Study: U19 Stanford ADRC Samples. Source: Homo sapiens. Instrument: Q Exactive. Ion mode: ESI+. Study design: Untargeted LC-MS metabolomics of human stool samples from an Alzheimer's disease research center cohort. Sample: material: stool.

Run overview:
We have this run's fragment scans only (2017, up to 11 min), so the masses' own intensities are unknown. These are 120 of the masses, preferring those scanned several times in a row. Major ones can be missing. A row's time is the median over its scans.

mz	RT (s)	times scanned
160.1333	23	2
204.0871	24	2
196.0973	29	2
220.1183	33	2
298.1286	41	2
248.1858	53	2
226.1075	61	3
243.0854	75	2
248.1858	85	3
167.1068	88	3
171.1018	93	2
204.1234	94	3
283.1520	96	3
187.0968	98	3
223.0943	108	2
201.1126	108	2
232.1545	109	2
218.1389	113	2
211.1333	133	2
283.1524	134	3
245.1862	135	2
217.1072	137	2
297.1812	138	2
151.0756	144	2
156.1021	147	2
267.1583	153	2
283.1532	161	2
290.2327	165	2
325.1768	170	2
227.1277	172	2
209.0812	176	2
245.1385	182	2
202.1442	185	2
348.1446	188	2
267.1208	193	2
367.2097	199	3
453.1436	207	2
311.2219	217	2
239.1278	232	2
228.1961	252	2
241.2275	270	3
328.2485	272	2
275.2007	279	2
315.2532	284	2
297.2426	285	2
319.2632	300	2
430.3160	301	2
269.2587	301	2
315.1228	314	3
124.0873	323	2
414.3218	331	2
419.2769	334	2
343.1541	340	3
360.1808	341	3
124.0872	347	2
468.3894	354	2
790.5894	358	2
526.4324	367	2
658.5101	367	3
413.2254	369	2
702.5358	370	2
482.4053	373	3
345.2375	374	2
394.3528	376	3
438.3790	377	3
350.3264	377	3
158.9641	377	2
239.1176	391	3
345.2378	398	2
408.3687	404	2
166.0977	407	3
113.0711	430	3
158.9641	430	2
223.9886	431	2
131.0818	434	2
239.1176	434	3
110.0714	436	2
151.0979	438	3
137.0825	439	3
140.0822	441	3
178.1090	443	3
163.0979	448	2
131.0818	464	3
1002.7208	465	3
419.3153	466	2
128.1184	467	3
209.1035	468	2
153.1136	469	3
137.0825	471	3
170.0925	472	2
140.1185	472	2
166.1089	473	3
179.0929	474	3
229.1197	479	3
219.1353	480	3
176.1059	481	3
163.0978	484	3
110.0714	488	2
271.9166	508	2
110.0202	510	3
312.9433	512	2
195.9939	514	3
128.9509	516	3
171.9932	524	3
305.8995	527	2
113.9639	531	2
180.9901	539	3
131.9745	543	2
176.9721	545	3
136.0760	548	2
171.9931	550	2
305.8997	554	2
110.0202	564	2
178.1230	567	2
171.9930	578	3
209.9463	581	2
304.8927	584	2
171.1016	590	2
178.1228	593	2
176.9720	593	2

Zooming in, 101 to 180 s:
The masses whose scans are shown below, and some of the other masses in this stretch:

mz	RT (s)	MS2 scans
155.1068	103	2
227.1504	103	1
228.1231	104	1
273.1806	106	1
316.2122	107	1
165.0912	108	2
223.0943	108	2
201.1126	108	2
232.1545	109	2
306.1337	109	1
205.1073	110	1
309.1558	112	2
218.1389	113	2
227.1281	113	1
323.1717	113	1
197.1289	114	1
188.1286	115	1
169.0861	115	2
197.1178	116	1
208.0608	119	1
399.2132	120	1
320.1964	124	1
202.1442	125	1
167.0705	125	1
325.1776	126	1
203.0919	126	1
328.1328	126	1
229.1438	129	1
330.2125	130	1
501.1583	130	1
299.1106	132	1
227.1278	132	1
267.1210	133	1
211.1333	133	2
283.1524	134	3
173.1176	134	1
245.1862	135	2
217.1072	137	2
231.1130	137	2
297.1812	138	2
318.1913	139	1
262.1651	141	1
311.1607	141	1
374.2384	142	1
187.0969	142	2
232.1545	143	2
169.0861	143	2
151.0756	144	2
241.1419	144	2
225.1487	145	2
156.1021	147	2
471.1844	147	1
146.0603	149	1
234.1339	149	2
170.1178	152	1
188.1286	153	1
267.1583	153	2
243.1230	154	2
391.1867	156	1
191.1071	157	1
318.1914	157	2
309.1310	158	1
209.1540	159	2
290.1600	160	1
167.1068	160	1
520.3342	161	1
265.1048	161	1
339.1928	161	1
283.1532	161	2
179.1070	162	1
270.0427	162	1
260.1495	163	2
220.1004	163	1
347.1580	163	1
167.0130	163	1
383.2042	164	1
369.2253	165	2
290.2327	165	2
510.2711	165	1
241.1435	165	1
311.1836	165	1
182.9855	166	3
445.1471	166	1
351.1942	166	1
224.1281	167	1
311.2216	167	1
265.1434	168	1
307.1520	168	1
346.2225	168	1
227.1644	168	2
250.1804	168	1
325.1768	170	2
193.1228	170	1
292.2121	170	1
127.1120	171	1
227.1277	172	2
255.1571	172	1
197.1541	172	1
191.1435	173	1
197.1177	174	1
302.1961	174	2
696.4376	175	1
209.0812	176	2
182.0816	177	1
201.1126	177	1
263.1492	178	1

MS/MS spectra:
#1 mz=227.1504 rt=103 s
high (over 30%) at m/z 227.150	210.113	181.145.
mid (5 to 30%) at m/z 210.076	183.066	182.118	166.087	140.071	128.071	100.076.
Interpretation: Tentative composition C10H19N4O2+. The call may need more than this one scan.

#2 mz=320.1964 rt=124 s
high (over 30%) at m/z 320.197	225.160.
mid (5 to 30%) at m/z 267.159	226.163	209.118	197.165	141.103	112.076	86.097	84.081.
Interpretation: Ion formula C17H26N3O3+; adduct and structure open.
Peaks: 84.081 C5H10N+; 86.097 C5H12N+; 112.076 C6H10NO+; 141.103 C7H13N2O+; 197.165 C11H21N2O+; 209.118 C12H17O3+; 225.160 C12H21N2O2+; 267.159 C13H21N3O3+•; 320.197 C17H26N3O3+ precursor

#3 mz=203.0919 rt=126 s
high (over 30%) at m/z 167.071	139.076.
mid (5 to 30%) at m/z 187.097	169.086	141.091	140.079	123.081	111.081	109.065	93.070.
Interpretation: Tentative composition C9H15O5+.
Peaks: 93.070 C7H9+; 109.065 C7H9O+; 111.081 C7H11O+; 123.081 C8H11O+; 139.076 C8H11O2+; 141.091 C8H13O2+; 167.071 C9H11O3+

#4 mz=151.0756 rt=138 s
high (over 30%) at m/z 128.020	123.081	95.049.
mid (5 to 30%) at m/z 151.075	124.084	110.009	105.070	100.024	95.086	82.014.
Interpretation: Ion formula C9H11O2+; adduct and structure open.
Peaks: 95.049 C6H7O+; 95.086 C7H11+; 105.070 C8H9+; 123.081 C8H11O+; 151.075 C9H11O2+ precursor

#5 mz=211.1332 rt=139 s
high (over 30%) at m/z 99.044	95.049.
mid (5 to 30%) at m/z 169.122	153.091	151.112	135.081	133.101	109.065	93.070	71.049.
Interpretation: Ion formula C12H19O3+; adduct and structure open.
Peaks: 71.049 C4H7O+; 93.070 C7H9+; 95.049 C6H7O+; 99.044 C5H7O2+; 109.065 C7H9O+; 133.101 C10H13+; 135.081 C9H11O+; 151.112 C10H15O+; 153.091 C9H13O2+; 169.122 C10H17O2+

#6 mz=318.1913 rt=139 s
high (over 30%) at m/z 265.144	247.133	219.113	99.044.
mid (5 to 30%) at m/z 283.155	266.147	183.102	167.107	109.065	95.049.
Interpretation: Ion C15H28NO6+, likely [M+NH4]+ of C15H24O6; structure open.
Peaks: 95.049 C6H7O+; 99.044 C5H7O2+; 109.065 C7H9O+; 167.107 C10H15O2+; 183.102 C10H15O3+; 247.133 C15H19O3+; 265.144 C15H21O4+; 283.155 C15H23O5+

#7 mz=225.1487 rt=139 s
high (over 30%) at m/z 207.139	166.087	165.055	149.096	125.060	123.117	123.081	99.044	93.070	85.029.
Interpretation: Ion formula C13H21O3+; adduct and structure open.
Peaks: 85.029 C4H5O2+; 93.070 C7H9+; 99.044 C5H7O2+; 123.081 C8H11O+; 123.117 C9H15+; 125.060 C7H9O2+; 149.096 C10H13O+; 207.139 C13H19O2+

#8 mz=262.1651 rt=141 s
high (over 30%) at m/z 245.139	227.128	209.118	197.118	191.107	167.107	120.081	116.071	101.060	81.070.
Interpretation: Ion formula C12H24NO5+; adduct and structure open.
Peaks: 81.070 C6H9+; 101.060 C5H9O2+; 167.107 C10H15O2+; 191.107 C12H15O2+; 197.118 C11H17O3+; 209.118 C12H17O3+; 227.128 C12H19O4+; 245.139 C12H21O5+

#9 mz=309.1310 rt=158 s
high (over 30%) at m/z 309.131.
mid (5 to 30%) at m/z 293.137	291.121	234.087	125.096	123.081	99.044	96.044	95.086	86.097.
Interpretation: Best formula C12H16N6O4 as [M+H]+; not identified further.
Peaks: 86.097 C5H12N+; 95.086 C7H11+; 96.044 C5H6NO+; 99.044 C5H7O2+; 123.081 C8H11O+; 125.096 C8H13O+; 234.087 C9H10N6O2+•; 291.121 C12H15N6O3+; 309.131 C12H17N6O4+ precursor

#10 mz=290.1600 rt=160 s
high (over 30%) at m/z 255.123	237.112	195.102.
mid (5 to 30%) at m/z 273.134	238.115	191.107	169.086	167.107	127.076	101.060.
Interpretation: Ion formula C13H24NO6+; adduct and structure open.
Peaks: 101.060 C5H9O2+; 127.076 C7H11O2+; 167.107 C10H15O2+; 169.086 C9H13O3+; 191.107 C12H15O2+; 195.102 C11H15O3+; 237.112 C13H17O4+; 255.123 C13H19O5+; 273.134 C13H21O6+

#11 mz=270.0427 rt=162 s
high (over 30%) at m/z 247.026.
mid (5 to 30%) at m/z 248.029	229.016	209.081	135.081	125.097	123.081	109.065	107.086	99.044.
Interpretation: By mass alone: 135.081 C9H11O+, 123.081 C8H11O+, 109.065 C7H9O+, 107.086 C8H11+, 99.044 C5H7O2+. No confident formula. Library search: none.

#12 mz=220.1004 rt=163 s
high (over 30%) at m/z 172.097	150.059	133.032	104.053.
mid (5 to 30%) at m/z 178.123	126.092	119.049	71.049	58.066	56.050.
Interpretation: Ion C9H18NO3S+, likely [M+H]+ of C9H17NO3S; structure open.
Peaks: 56.050 C3H6N+; 58.066 C3H8N+; 71.049 C4H7O+; 104.053 C4H10NS+; 119.049 C8H7O+; 126.092 C7H12NO+; 133.032 C5H9O2S+; 150.059 C5H12NO2S+; 172.097 C8H14NO3+
Ranked candidates for C9H17NO3S [M+H]+: Met-C4:0, CCCC(=O)NC(CCSC)C(=O)O (10%); not listed (90%)

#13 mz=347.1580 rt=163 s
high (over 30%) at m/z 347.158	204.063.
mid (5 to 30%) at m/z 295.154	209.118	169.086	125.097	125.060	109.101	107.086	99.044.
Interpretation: Tentative composition C16H24N2NaO5+. Another ion of the same compound would help confirm this.
Peaks: 99.044 C5H7O2+; 107.086 C8H11+; 109.101 C8H13+; 125.060 C7H9O2+; 125.097 C8H13O+; 169.086 C9H13O3+; 204.063 C9H11NNaO3+; 209.118 C12H17O3+; 295.154 C16H23O5+; 347.158 C16H24N2NaO5+ precursor

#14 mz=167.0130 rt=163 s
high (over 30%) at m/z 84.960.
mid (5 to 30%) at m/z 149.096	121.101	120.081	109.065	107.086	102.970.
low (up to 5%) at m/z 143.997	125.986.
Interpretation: Likely inorganic or metal-containing ion. This scan alone may not settle the call.

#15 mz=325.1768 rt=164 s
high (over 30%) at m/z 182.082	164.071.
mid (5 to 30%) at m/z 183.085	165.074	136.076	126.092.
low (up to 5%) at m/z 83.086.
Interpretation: Tentative composition C16H25N2O5+. This scan alone may not settle the call.
Peaks: 83.086 C6H11+; 126.092 C7H12NO+; 136.076 C8H10NO+; 164.071 C9H10NO2+; 182.082 C9H12NO3+

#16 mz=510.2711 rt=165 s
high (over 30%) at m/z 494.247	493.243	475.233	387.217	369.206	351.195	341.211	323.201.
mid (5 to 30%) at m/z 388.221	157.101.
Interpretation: By mass alone: 157.101 C12H13+. No confident formula. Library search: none.

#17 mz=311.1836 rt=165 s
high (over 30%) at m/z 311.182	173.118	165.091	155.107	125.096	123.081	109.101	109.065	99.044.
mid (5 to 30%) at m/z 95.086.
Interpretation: Tentative composition C15H28NaO5+. Another ion of the same compound would help confirm this.
Peaks: 95.086 C7H11+; 99.044 C5H7O2+; 109.065 C7H9O+; 109.101 C8H13+; 123.081 C8H11O+; 125.096 C8H13O+; 155.107 C9H15O2+; 165.091 C10H13O2+; 173.118 C9H17O3+; 311.182 C15H28NaO5+ precursor

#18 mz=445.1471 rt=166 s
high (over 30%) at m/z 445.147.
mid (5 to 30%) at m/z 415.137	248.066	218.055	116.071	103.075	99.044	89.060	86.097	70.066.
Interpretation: Neutral losses: CH2O to 415.137. By mass alone: 116.071 C5H10NO2+, 103.075 C5H11O2+, 99.044 C5H7O2+, 89.060 C4H9O2+, 86.097 C5H12N+, 70.066 C4H8N+. No confident formula. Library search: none.

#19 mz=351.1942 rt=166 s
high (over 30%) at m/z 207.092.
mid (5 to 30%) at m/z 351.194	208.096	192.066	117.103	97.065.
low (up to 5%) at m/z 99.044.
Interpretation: Ion C19H23N6O+, likely [M+H]+ of C19H22N6O; structure open.
Peaks: 97.065 C6H9O+; 117.103 C5H13N2O+; 207.092 C14H11N2+; 351.194 C19H23N6O+ precursor
Ranked candidates for C19H22N6O [M+H]+: CC(C)C(NCc1ccc(-c2ccccc2-c2nn[nH]n2)cc1)C(N)=O (in silico) (17%); not listed (83%)

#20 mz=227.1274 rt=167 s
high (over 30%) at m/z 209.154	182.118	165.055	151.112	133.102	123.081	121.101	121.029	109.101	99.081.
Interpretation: Ion C12H19O4+, likely [M+H]+ of C12H18O4; structure open. This scan alone may not settle the call.
Peaks: 99.081 C6H11O+; 109.101 C8H13+; 121.029 C7H5O2+; 121.101 C9H13+; 123.081 C8H11O+; 133.102 C10H13+; 151.112 C10H15O+; 165.055 C9H9O3+

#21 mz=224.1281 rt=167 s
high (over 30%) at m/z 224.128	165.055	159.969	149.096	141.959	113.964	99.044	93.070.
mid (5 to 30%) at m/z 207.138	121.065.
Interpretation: Ion formula C12H18NO3+; adduct and structure open.
Peaks: 93.070 C7H9+; 99.044 C5H7O2+; 121.065 C8H9O+; 149.096 C10H13O+; 165.055 C9H9O3+; 224.128 C12H18NO3+ precursor

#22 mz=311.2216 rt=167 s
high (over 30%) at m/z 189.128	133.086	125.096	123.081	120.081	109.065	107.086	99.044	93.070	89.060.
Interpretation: Ranked ion formulas (unconfirmed): C18H31O4+ 0.54. If C18H31O4+: peaks explained: 125.096 C8H13O+, 123.081 C8H11O+, 109.065 C7H9O+, 107.086 C8H11+, 99.044 C5H7O2+, 93.070 C7H9+. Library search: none.

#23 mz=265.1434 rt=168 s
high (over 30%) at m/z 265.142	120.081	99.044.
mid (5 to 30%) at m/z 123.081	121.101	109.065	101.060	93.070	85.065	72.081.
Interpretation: By mass alone: 123.081 C8H11O+, 121.101 C9H13+, 120.081 C8H10N+, 109.065 C7H9O+, 101.060 C5H9O2+, 99.044 C5H7O2+, 93.070 C7H9+, 85.065 C5H9O+, 72.081 C4H10N+. No confident formula. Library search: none.

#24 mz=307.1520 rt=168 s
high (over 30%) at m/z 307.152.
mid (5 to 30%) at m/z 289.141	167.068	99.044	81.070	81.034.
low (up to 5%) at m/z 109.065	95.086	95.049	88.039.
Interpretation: Neutral losses: H2O to 289.141. By mass alone: 109.065 C7H9O+, 99.044 C5H7O2+, 95.086 C7H11+, 95.049 C6H7O+, 88.039 C3H6NO2+, 81.070 C6H9+, 81.034 C5H5O+. No confident formula. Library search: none.

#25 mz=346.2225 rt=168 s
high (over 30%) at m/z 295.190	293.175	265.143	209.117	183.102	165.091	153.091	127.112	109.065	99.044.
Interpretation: Ion C17H32NO6+, likely [M+NH4]+ of C17H28O6; structure open. This scan alone may not settle the call.
Peaks: 99.044 C5H7O2+; 109.065 C7H9O+; 127.112 C8H15O+; 153.091 C9H13O2+; 165.091 C10H13O2+; 183.102 C10H15O3+; 265.143 C15H21O4+; 293.175 C17H25O4+

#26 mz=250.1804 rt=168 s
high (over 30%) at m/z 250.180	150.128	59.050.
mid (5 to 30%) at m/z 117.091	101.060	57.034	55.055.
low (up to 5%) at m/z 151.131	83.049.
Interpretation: Ion formula C15H24NO2+; adduct and structure open.
Peaks: 55.055 C4H7+; 57.034 C3H5O+; 59.050 C3H7O+; 83.049 C5H7O+; 101.060 C5H9O2+; 117.091 C6H13O2+; 150.128 C10H16N+; 250.180 C15H24NO2+ precursor

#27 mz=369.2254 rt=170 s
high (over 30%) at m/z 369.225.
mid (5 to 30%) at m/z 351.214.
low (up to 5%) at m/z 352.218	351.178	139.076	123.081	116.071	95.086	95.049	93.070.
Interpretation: By mass alone: 123.081 C8H11O+, 116.071 C5H10NO2+, 95.086 C7H11+, 95.049 C6H7O+, 93.070 C7H9+. No confident formula. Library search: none.

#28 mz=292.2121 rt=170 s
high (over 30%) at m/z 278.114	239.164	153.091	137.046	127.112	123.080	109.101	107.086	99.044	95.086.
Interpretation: Tentative composition C14H30NO5+. Another ion of the same compound would help confirm this.
Peaks: 95.086 C7H11+; 99.044 C5H7O2+; 107.086 C8H11+; 109.101 C8H13+; 123.080 C8H11O+; 127.112 C8H15O+; 153.091 C9H13O2+; 239.164 C14H23O3+

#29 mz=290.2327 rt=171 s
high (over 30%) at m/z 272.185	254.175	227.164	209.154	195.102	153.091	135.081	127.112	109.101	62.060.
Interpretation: Tentative composition C15H32NO4+. This scan alone may not settle the call.
Peaks: 62.060 C2H8NO+; 109.101 C8H13+; 127.112 C8H15O+; 135.081 C9H11O+; 153.091 C9H13O2+; 209.154 C13H21O2+; 227.164 C13H23O3+

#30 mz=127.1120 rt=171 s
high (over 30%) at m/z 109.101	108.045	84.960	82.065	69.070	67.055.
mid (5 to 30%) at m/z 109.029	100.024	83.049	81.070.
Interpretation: Ion C8H15O+, likely [M+H]+ of C8H14O; structure open.

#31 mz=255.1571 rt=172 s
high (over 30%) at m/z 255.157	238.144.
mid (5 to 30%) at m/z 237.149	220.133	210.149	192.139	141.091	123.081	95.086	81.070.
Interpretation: No confident formula. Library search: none.

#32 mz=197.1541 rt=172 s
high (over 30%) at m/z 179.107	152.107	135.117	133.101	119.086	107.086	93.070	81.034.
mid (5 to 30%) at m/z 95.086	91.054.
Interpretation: Tentative composition C12H21O2+.
Peaks: 81.034 C5H5O+; 91.054 C7H7+; 93.070 C7H9+; 95.086 C7H11+; 107.086 C8H11+; 119.086 C9H11+; 133.101 C10H13+; 135.117 C10H15+

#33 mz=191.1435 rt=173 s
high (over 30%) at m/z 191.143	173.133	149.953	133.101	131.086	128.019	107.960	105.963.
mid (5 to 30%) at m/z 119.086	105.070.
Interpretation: Ion formula C13H19O+; adduct and structure open.
Peaks: 105.070 C8H9+; 119.086 C9H11+; 131.086 C10H11+; 133.101 C10H13+; 173.133 C13H17+; 191.143 C13H19O+ precursor

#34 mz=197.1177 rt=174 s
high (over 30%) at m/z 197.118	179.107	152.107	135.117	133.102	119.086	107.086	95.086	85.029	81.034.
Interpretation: Neutral losses: H2O to 179.107, CH2O2 + H2O to 133.102. By mass alone: 152.107 C9H14NO+, 135.117 C10H15+, 133.102 C10H13+, 119.086 C9H11+, 107.086 C8H11+, 95.086 C7H11+, 85.029 C4H5O2+, 81.034 C5H5O+. No confident formula. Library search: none.

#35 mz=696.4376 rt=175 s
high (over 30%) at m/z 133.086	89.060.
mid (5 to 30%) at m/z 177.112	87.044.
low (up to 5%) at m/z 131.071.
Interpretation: Likely HO-PEG15-OH, OCCOCCOCCOCCOCCOCCOCCOCCOCCOCCOCCOCCOCCOCCOCCO (C30H62O16, [M+NH4]+). Likely class: Organooxygen compounds.
Peaks: 87.044 C4H7O2+; 89.060 C4H9O2+ (*CCOCCO); 131.071 C6H11O3+; 133.086 C6H13O3+ (*CCOCCOCCO); 177.112 C8H17O4+ (*CCOCCOCCOCCO)
Ranked candidates for C30H62O16 [M+NH4]+: HO-PEG15-OH, OCCOCCOCCOCCOCCOCCOCCOCCOCCOCCOCCOCCOCCOCCOCCO (88%); not listed (12%)

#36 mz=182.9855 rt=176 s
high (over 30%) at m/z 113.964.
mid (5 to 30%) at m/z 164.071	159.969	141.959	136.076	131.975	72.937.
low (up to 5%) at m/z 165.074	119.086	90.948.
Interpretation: Likely inorganic or metal-containing ion.

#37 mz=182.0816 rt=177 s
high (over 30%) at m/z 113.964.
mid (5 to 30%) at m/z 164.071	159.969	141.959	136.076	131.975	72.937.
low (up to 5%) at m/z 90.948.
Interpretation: Tentative composition C9H12NO3+. Much of the strong signal is not assigned to this ion.

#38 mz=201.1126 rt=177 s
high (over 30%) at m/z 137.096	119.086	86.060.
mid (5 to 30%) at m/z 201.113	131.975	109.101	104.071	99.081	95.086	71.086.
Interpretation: Ion C10H17O4+, likely [M+H]+ of C10H16O4; structure open. Much of the strong signal is not assigned to this ion.

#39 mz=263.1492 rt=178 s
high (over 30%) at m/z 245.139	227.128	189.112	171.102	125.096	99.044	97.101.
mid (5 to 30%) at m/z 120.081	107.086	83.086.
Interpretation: C12H23O6+ fits the precursor's mass; [M+H]+ of C12H22O6. Structure not assigned.
Peaks: 83.086 C6H11+; 97.101 C7H13+; 99.044 C5H7O2+; 107.086 C8H11+; 125.096 C8H13O+; 171.102 C9H15O3+; 189.112 C9H17O4+; 227.128 C12H19O4+; 245.139 C12H21O5+

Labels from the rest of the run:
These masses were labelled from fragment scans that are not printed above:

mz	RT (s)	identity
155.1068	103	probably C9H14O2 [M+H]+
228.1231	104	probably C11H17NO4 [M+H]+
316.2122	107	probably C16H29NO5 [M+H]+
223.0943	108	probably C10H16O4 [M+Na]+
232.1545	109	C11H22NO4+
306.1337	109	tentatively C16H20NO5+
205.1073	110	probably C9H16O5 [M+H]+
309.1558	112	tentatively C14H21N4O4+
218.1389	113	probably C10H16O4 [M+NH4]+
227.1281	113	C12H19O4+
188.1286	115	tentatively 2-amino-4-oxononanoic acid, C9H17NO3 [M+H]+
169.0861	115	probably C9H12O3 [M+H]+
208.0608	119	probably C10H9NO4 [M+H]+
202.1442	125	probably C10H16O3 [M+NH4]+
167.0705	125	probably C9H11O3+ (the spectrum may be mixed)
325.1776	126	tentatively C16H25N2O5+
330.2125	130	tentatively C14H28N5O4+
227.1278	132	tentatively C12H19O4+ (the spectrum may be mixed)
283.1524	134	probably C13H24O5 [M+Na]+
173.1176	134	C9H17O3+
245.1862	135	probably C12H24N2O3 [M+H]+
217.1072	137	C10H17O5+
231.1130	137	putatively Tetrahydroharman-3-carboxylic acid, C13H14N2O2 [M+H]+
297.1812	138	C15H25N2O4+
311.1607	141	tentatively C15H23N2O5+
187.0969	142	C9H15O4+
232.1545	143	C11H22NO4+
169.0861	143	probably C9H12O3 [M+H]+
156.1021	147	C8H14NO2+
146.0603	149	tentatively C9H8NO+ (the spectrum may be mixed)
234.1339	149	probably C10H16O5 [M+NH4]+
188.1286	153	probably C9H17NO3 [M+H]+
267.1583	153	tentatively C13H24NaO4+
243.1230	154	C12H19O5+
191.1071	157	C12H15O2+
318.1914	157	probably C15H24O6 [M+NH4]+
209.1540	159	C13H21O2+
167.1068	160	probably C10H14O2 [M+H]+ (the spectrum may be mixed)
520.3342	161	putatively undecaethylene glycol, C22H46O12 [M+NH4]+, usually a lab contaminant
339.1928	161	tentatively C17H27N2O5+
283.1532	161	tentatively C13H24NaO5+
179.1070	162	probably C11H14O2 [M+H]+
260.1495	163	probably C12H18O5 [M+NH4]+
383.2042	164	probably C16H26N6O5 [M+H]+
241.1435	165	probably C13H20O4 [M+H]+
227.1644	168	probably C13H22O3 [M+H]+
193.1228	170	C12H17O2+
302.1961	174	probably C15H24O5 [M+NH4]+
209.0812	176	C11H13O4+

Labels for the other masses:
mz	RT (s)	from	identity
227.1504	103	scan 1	tentatively C10H19N4O2+
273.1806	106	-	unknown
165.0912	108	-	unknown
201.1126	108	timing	probably [M+H]+ of the molecule that gives 218.1389 (C10H16O4)
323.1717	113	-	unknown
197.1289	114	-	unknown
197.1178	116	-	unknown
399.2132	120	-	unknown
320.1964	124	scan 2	C17H26N3O3+
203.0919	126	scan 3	tentatively C9H15O5+
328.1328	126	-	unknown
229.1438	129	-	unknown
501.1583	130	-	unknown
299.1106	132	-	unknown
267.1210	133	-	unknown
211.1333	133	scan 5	C12H19O3+
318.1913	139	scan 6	probably C15H24O6 [M+NH4]+
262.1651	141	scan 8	C12H24NO5+
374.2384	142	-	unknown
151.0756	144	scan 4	C9H11O2+
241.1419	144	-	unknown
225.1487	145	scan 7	C13H21O3+
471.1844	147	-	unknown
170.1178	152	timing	probably [M+H-H2O]+ of the molecule that gives 188.1286 (C9H17NO3)
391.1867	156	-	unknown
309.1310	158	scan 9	probably C12H16N6O4 [M+H]+
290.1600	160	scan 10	C13H24NO6+
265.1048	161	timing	probably [M+Na]+ of the molecule that gives 260.1495 (C12H18O5)
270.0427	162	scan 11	unknown
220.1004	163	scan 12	probably C9H17NO3S [M+H]+
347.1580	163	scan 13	tentatively C16H24N2NaO5+
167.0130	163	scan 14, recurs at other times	probably an inorganic or metal-containing ion (perhaps background, or a peak's tail)
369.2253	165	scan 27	unknown
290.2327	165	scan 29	tentatively C15H32NO4+
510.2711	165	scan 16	unknown
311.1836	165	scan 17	tentatively C15H28NaO5+
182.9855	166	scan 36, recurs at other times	probably an inorganic or metal-containing ion (perhaps background, or a peak's tail)
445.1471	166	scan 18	unknown
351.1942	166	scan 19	probably C19H22N6O [M+H]+
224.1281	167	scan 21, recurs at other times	C12H18NO3+ (perhaps background, or a peak's tail)
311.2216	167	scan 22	unknown
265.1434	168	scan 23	unknown
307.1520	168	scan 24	unknown
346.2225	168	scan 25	probably C17H28O6 [M+NH4]+
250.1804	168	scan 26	C15H24NO2+
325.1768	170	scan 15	tentatively C16H25N2O5+
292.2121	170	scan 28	tentatively C14H30NO5+
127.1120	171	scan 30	probably C8H14O [M+H]+
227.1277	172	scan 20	probably C12H18O4 [M+H]+
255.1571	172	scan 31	unknown
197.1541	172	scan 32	tentatively C12H21O2+
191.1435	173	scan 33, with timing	probably [M+H-2H2O]+ of the molecule that gives 227.1644 (C13H22O3)
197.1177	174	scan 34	unknown
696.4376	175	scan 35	likely HO-PEG15-OH, C30H62O16 [M+NH4]+, usually a lab contaminant
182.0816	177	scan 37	tentatively C9H12NO3+ (the spectrum may be mixed)
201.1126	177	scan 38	probably C10H16O4 [M+H]+ (the spectrum may be mixed)
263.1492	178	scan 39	probably C12H22O6 [M+H]+

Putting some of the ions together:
- At 113 s, 2 masses probably come from one molecule, C10H16O4: 218.1389 [M+NH4]+ and 201.1126 [M+H]+.
- At 153 s, 2 masses probably come from one molecule, C9H17NO3: 188.1286 [M+H]+ and 170.1178 [M+H-H2O]+.
- At 163 s, 2 masses probably come from one molecule, C12H18O5: 260.1495 [M+NH4]+ and 265.1048 [M+Na]+.
- At 168 s, 2 masses probably come from one molecule, C13H22O3: 227.1644 [M+H]+ and 191.1435 [M+H-2H2O]+.